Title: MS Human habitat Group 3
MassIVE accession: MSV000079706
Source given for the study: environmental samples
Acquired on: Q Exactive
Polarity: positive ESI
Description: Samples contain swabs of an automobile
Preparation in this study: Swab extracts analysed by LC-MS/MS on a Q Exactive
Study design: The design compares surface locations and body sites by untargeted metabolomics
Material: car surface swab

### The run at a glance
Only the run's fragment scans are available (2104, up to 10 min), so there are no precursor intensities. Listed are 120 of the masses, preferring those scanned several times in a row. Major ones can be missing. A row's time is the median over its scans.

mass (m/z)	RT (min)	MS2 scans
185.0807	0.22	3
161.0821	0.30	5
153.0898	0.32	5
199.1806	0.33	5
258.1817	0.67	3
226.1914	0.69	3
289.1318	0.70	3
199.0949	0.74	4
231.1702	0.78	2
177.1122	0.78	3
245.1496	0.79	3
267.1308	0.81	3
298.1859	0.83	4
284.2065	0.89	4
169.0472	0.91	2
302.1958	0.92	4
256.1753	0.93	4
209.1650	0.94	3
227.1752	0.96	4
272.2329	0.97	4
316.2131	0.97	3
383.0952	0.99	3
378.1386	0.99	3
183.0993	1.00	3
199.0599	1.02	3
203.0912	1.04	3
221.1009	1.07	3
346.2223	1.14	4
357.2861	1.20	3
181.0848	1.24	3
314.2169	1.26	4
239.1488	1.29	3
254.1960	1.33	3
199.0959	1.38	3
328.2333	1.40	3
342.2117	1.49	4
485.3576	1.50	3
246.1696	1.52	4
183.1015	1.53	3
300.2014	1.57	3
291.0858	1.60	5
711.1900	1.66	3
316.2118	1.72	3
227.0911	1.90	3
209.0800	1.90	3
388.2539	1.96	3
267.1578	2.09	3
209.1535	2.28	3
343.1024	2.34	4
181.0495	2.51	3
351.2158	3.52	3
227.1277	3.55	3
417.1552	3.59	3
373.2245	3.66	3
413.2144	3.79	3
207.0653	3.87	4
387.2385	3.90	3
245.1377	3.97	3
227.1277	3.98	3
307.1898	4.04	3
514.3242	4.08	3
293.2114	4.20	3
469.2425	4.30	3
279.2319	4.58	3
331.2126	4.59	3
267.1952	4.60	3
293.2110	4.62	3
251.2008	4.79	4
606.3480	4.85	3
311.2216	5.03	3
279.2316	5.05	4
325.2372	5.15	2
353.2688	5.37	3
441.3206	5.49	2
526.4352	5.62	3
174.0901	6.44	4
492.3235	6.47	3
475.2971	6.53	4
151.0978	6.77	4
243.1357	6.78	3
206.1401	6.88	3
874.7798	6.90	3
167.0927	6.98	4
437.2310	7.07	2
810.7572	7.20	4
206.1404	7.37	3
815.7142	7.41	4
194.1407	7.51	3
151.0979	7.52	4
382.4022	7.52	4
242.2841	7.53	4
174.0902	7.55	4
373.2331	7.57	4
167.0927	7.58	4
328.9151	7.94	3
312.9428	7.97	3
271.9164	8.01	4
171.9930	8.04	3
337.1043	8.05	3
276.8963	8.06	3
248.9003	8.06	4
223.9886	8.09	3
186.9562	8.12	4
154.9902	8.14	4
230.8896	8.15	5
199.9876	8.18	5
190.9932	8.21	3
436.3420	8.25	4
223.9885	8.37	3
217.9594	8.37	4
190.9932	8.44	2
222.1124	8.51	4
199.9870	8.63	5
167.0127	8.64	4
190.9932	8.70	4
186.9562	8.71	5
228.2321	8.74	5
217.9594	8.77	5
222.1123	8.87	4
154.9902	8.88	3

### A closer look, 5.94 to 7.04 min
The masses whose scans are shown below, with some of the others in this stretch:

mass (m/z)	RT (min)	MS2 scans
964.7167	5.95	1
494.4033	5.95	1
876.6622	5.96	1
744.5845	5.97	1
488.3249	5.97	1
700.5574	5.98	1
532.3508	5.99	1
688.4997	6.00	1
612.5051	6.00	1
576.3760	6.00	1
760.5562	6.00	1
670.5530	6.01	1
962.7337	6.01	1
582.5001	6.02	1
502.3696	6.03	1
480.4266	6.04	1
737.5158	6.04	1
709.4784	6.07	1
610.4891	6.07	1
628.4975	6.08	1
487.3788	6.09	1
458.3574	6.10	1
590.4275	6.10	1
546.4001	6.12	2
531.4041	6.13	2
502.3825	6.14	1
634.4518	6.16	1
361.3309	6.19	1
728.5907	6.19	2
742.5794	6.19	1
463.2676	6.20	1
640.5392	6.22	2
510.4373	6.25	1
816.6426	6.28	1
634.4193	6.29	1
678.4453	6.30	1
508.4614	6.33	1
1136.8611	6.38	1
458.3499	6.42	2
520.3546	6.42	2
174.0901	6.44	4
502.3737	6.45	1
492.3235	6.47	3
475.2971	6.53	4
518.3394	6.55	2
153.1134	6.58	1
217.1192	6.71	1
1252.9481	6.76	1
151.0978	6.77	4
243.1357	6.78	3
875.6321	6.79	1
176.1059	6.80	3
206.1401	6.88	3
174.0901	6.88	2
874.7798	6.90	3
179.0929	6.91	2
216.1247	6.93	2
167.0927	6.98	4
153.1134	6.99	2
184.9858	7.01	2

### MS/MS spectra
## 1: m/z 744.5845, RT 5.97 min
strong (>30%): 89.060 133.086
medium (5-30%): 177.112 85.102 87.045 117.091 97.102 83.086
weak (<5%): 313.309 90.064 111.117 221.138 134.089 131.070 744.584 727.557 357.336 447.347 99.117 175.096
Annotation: Tentatively CCCCCCCCCCCCCCCCOCCOCCOCCOCCOCCOCCOCCOCCOCCOCCOCCO or a related isomer (C38H78O12, [M+NH4]+). Class: Organooxygen compounds.
Assigned peaks:
  744.584: precursor
  313.309: C20H41O2+
  177.112: C8H17O4+
  117.091: C6H13O2+
  97.102: C7H13+
  89.060: C4H9O2+
  87.045: C4H7O2+
  85.102: C6H13+
  83.086: C6H11+

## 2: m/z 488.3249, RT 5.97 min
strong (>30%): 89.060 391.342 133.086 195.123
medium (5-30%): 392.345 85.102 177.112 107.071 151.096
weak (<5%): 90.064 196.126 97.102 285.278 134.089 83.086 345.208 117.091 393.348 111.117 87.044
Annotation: [M+NH4]+ of C22H46O8S; probably CCCCCCCCCCCCCCOCCOCCOCCOCCOS(=O)(=O)O or a near isomer. Class: Organic sulfuric acids and derivatives.
Assigned peaks:
  391.342: C22H47O5+ loss of H3NO3S
  195.123: C8H19O5+
  177.112: C8H17O4+
  151.096: C6H15O4+
  107.071: C4H11O3+
  89.060: C4H9O2+
  85.102: C6H13+

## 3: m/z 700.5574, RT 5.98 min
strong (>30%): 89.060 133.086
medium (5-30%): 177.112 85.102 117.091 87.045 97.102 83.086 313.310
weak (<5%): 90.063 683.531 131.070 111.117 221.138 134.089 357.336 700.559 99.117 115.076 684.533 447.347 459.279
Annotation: Tentatively CCCCCCCCCCCCCCCCOCCOCCOCCOCCOCCOCCOCCOCCOCCOCCO or a related isomer (C36H74O11, [M+NH4]+). Class: Organooxygen compounds.
Assigned peaks:
  700.559: precursor
  683.531: C36H75O11+ loss of NH3
  313.310: C20H41O2+
  177.112: C8H17O4+
  131.070: C6H11O3+
  117.091: C6H13O2+
  97.102: C7H13+
  89.060: C4H9O2+
  87.045: C4H7O2+
  85.102: C6H13+
  83.086: C6H11+

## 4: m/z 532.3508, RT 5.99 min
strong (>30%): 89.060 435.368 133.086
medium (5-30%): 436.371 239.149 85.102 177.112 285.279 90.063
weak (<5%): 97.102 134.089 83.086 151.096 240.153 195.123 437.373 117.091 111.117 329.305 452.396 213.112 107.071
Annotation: Tentatively CCCCCCCCCCCCCCOCCOCCOCCOCCOCCOS(=O)(=O)O or a related isomer (C24H50O9S, [M+NH4]+). Class: Organic sulfuric acids and derivatives.
Assigned peaks:
  435.368: C24H51O6+ loss of H3NO3S
  285.279: C18H37O2+
  239.149: C10H23O6+
  177.112: C8H17O4+
  151.096: C6H15O4+
  97.102: C7H13+
  89.060: C4H9O2+
  85.102: C6H13+
  83.086: C6H11+

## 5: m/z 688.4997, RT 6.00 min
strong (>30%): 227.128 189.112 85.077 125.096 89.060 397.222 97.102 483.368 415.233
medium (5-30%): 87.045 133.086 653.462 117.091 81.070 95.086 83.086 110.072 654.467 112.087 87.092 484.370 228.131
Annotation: Best ion formula, uncertain: C37H70NO10+.
Assigned peaks:
  653.462: C37H65O9+ loss of H2O + NH3
  483.368: C28H51O6+
  415.233: C21H35O8+
  227.128: C12H19O4+
  189.112: C9H17O4+
  125.096: C8H13O+
  117.091: C6H13O2+
  97.102: C7H13+
  95.086: C7H11+
  87.045: C4H7O2+
  83.086: C6H11+
  81.070: C6H9+

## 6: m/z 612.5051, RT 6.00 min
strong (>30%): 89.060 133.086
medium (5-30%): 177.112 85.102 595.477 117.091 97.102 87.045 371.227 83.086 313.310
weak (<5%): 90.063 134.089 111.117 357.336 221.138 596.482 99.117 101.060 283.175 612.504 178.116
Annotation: Tentatively CCCCCCCCCCCCCCCCOCCOCCOCCOCCOCCOCCOCCOCCO or a related isomer (C32H66O9, [M+NH4]+). Class: Organooxygen compounds.
Assigned peaks:
  612.504: precursor
  595.477: C32H67O9+ loss of NH3
  371.227: C16H35O9+
  313.310: C20H41O2+
  117.091: C6H13O2+
  111.117: C8H15+
  97.102: C7H13+
  87.045: C4H7O2+
  85.102: C6H13+
  83.086: C6H11+

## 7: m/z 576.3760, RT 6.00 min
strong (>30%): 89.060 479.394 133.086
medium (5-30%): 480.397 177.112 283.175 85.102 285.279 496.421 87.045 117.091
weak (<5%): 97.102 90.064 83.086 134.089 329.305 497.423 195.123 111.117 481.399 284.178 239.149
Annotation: Tentatively CCCCCCCCCCCCCCOCCOCCOCCOCCOCCOCCOS(=O)(=O)O or a related isomer (C26H54O10S, [M+NH4]+). Class: Organic sulfuric acids and derivatives.
Assigned peaks:
  479.394: C26H55O7+ loss of H3NO3S
  285.279: C18H37O2+
  283.175: C12H27O7+
  177.112: C8H17O4+
  117.091: C6H13O2+
  97.102: C7H13+
  89.060: C4H9O2+
  87.045: C4H7O2+
  85.102: C6H13+
  83.086: C6H11+

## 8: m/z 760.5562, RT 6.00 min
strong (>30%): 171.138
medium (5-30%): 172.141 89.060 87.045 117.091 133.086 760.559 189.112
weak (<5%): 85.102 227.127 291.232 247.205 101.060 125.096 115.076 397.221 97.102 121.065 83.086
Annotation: Best ion formula, uncertain: C41H78NO11+.
Assigned peaks:
  760.559: precursor
  189.112: C9H17O4+
  171.138: C10H19O2+
  117.091: C6H13O2+
  87.045: C4H7O2+
  85.102: C6H13+

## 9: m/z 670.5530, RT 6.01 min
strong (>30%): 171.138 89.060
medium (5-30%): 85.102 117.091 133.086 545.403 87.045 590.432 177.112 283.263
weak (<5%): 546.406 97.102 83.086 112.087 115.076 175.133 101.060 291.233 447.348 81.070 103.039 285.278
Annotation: Fragments with one fitting formula: 117.091 C6H13O2+, 89.060 C4H9O2+, 87.045 C4H7O2+, 85.102 C6H13+. Commonly read as 89.060 (polyethylene glycol unit), though other structures fit.

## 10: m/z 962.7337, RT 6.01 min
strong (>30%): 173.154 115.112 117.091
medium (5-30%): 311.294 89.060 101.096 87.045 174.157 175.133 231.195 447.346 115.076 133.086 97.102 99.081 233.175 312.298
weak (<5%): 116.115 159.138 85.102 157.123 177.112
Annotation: Best ion formula, uncertain: C49H104NO16+.
Assigned peaks:
  447.346: C28H47O4+
  311.294: C20H39O2+
  233.175: C12H25O4+
  231.195: C13H27O3+
  175.133: C9H19O3+
  173.154: C10H21O2+
  159.138: C9H19O2+
  117.091: C6H13O2+
  115.112: C7H15O+
  115.076: C6H11O2+
  101.096: C6H13O+
  99.081: C6H11O+
  97.102: C7H13+
  89.060: C4H9O2+
  87.045: C4H7O2+
Candidates for C49H100O16 [M+NH4]+, with the chance of each:
  0.13 CCCCOCC(C)OCC(C)OCC(C)OCC(C)OCC(C)OCC(C)OCC(C)OCC(C)OCC(C)OCC(C)OCC(C)OCC(C)OCC(C)OCC(C)OCC(C)O (in silico)
  0.87 other

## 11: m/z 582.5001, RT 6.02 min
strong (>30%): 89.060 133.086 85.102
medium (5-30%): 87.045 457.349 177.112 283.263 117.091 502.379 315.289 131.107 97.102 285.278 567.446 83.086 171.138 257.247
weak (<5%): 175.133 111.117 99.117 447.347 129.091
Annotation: Fragments with one fitting formula: 117.091 C6H13O2+, 97.102 C7H13+, 89.060 C4H9O2+, 87.045 C4H7O2+, 85.102 C6H13+, 83.086 C6H11+. Commonly read as 89.060 (polyethylene glycol unit), though other structures fit.

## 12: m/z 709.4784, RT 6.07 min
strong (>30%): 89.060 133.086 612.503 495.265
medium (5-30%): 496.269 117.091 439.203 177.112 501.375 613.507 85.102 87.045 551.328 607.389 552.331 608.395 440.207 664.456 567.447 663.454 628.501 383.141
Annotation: Fragments with one fitting formula: 117.091 C6H13O2+, 89.060 C4H9O2+, 87.045 C4H7O2+, 85.102 C6H13+. Commonly read as 89.060 (polyethylene glycol unit), though other structures fit.

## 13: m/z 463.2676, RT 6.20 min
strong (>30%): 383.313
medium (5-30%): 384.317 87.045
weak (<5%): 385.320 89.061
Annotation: [M+Na]+ of C21H44O7S; probably 2-[2-(2-pentadecoxyethoxy)ethoxy]ethyl hydrogen sulfate, CCCCCCCCCCCCCCCOCCOCCOCCOS(=O)(=O)O or a near isomer. Class: Organic sulfuric acids and derivatives.
Assigned peaks:
  383.313: C21H44NaO4+ loss of SO3
  87.045: C4H7O2+

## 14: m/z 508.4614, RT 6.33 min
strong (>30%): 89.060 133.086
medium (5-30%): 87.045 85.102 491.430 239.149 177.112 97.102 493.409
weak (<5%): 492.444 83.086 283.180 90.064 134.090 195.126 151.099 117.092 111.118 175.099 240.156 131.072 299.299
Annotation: Fragments with one fitting formula: 97.102 C7H13+, 89.060 C4H9O2+, 87.045 C4H7O2+, 85.102 C6H13+. Commonly read as 89.060 (polyethylene glycol unit), though other structures fit.

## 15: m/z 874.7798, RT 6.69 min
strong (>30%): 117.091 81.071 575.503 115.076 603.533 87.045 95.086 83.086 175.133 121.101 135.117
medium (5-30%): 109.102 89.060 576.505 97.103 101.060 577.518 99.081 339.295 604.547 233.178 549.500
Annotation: Fragments with one fitting formula: 135.117 C10H15+, 121.101 C9H13+, 117.091 C6H13O2+, 115.076 C6H11O2+, 109.102 C8H13+, 101.060 C5H9O2+, 99.081 C6H11O+, 95.086 C7H11+, 89.060 C4H9O2+, 87.045 C4H7O2+, 83.086 C6H11+, 81.071 C6H9+. Commonly read as 89.060 (polyethylene glycol unit), though other structures fit.

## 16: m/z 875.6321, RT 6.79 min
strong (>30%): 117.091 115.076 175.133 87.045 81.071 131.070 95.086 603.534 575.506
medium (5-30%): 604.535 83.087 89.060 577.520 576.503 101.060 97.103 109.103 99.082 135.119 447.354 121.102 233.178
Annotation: Fragments with one fitting formula: 117.091 C6H13O2+, 115.076 C6H11O2+, 101.060 C5H9O2+, 95.086 C7H11+, 89.060 C4H9O2+, 87.045 C4H7O2+, 81.071 C6H9+. Commonly read as 89.060 (polyethylene glycol unit), though other structures fit.

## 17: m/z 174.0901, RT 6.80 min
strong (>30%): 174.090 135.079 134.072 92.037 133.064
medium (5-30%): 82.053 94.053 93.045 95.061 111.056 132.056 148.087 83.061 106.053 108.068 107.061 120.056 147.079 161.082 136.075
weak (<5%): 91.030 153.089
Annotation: Fragments with one fitting formula: 134.072 C7H8N3+, 132.056 C7H6N3+, 120.056 C6H6N3+, 107.061 C6H7N2+.

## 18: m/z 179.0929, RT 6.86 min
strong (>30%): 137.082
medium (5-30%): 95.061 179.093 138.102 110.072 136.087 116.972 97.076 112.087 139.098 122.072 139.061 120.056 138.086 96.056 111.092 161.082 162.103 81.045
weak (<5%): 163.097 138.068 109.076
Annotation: C8H11N4O+; most likely C8H10N4O as [M+H]+. No structure assigned.
Assigned peaks:
  179.093: precursor
  161.082: C8H9N4+ loss of H2O
  139.061: C5H7N4O+ loss of C3H4
  137.082: C6H9N4+ loss of C2H2O
  136.087: C7H10N3+ loss of HNCO
  122.072: C6H8N3+ loss of C2H3NO
  120.056: C6H6N3+ loss of C2H5NO
  112.087: C5H10N3+ loss of C3HNO
  111.092: C6H11N2+ loss of C2N2O
  110.072: C5H8N3+ loss of C3H3NO
  109.076: C6H9N2+ loss of C2H2N2O
  97.076: C5H9N2+ loss of C3H2N2O
  96.056: C4H6N3+ loss of C4H5NO
  95.061: C5H7N2+ loss of C3H4N2O
  81.045: C4H5N2+ loss of C4H6N2O

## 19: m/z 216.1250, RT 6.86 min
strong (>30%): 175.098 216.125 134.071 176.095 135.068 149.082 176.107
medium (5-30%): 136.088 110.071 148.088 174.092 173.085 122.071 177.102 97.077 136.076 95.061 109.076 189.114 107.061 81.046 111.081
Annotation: Best ion formula, uncertain: C11H14N5+. The call may need more than this one scan.

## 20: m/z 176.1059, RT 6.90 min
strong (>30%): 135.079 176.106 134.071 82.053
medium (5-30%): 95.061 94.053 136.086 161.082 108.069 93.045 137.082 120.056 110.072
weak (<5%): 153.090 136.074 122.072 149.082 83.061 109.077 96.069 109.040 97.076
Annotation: Fragments with one fitting formula: 134.071 C7H8N3+, 120.056 C6H6N3+, 110.072 C5H8N3+.

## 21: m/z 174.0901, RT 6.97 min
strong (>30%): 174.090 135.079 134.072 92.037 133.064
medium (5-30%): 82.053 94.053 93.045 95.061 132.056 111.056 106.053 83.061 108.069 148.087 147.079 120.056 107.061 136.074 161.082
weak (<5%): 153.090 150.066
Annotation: Fragments with one fitting formula: 134.072 C7H8N3+, 132.056 C7H6N3+, 120.056 C6H6N3+, 107.061 C6H7N2+.

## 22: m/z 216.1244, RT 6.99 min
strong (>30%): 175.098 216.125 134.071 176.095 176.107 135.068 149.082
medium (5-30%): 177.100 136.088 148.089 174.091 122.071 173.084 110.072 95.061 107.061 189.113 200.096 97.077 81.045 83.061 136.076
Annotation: Best ion formula, uncertain: C11H14N5+. The call may need more than this one scan.

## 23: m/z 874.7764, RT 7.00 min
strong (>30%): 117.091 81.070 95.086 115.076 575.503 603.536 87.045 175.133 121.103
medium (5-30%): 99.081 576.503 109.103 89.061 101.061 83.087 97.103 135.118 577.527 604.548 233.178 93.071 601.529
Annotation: Fragments with one fitting formula: 117.091 C6H13O2+, 115.076 C6H11O2+, 99.081 C6H11O+, 95.086 C7H11+, 87.045 C4H7O2+, 81.070 C6H9+.

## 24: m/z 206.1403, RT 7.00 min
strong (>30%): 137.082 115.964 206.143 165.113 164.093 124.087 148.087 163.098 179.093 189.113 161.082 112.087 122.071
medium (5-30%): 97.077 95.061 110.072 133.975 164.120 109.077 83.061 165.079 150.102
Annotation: Losses from the precursor: NH3 to 189.113, C3H6 to 164.093, C2H7N to 161.082. Fragments with one fitting formula: 150.102 C8H12N3+, 148.087 C8H10N3+, 124.087 C6H10N3+, 122.071 C6H8N3+, 112.087 C5H10N3+, 110.072 C5H8N3+, 109.077 C6H9N2+, 97.077 C5H9N2+, 95.061 C5H7N2+, 83.061 C4H7N2+. Commonly read as 110.072 (histidine immonium), though other structures fit.

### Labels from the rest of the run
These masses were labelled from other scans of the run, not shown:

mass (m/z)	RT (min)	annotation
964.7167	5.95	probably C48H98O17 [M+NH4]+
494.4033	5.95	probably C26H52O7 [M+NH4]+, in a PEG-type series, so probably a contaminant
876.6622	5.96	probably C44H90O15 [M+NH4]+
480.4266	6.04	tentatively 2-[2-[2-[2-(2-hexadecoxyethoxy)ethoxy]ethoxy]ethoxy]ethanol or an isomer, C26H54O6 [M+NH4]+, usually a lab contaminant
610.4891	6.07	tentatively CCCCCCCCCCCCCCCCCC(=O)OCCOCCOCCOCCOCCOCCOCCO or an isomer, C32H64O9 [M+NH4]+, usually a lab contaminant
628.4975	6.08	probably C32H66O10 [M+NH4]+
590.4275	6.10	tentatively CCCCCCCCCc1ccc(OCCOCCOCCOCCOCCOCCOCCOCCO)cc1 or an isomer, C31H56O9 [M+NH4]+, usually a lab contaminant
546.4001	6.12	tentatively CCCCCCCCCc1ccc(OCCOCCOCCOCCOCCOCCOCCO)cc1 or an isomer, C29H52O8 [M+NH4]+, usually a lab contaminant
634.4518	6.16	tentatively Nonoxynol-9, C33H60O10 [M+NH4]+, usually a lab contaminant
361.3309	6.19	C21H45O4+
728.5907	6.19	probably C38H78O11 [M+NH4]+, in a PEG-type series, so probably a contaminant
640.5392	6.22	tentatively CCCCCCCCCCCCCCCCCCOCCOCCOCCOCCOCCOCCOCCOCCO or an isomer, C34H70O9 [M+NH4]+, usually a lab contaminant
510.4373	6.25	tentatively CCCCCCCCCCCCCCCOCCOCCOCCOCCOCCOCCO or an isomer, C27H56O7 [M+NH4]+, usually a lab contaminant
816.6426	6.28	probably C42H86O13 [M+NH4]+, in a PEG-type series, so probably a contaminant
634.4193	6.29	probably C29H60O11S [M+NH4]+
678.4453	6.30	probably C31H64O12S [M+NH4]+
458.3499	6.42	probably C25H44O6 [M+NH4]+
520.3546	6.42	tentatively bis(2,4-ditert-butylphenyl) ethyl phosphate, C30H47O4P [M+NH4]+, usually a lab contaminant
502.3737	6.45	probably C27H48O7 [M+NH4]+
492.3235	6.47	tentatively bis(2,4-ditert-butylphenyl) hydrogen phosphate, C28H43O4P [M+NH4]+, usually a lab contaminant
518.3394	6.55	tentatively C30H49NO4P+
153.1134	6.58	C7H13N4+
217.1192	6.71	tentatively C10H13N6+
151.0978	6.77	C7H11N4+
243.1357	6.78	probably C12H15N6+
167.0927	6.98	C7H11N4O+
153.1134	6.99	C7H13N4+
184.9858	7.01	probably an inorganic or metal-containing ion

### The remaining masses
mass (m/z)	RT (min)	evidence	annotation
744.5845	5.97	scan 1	tentatively CCCCCCCCCCCCCCCCOCCOCCOCCOCCOCCOCCOCCOCCOCCOCCOCCO or an isomer, C38H78O12 [M+NH4]+, usually a lab contaminant
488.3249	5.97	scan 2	likely CCCCCCCCCCCCCCOCCOCCOCCOCCOS(=O)(=O)O or an isomer, C22H46O8S [M+NH4]+, usually a lab contaminant
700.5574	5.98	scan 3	tentatively CCCCCCCCCCCCCCCCOCCOCCOCCOCCOCCOCCOCCOCCOCCOCCO or an isomer, C36H74O11 [M+NH4]+, usually a lab contaminant
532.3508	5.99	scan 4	tentatively CCCCCCCCCCCCCCOCCOCCOCCOCCOCCOS(=O)(=O)O or an isomer, C24H50O9S [M+NH4]+, usually a lab contaminant
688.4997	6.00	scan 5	tentatively C37H70NO10+
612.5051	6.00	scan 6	tentatively CCCCCCCCCCCCCCCCOCCOCCOCCOCCOCCOCCOCCOCCO or an isomer, C32H66O9 [M+NH4]+, usually a lab contaminant
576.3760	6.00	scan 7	tentatively CCCCCCCCCCCCCCOCCOCCOCCOCCOCCOCCOS(=O)(=O)O or an isomer, C26H54O10S [M+NH4]+, usually a lab contaminant
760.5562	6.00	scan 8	tentatively C41H78NO11+
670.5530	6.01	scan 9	unlabelled
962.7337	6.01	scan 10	tentatively C49H104NO16+
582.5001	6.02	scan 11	unlabelled
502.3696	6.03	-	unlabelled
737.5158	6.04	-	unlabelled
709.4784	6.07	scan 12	unlabelled
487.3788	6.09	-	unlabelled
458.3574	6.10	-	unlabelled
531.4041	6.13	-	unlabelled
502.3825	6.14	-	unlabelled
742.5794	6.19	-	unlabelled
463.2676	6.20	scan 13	likely 2-[2-(2-pentadecoxyethoxy)ethoxy]ethyl hydrogen sulfate or an isomer, C21H44O7S [M+Na]+, usually a lab contaminant
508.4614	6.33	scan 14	unlabelled
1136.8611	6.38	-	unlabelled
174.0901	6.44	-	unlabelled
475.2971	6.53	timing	probably [M+H]+ of the molecule that gives 492.3235 (C28H43O4P), usually a lab contaminant
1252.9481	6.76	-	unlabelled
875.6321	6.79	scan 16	unlabelled
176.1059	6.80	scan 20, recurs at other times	unlabelled (perhaps background, or a peak's tail)
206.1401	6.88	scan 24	unlabelled
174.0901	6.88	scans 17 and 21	unlabelled
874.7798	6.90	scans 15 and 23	unlabelled
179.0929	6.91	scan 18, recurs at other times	probably C8H10N4O [M+H]+ (perhaps background, or a peak's tail)
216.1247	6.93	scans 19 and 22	tentatively C11H14N5+

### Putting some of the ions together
- At 6.47 min, 2 masses probably come from one molecule, tentatively bis(2,4-ditert-butylphenyl) hydrogen phosphate (C28H43O4P), usually a lab contaminant: 492.3235 [M+NH4]+ and 475.2971 [M+H]+.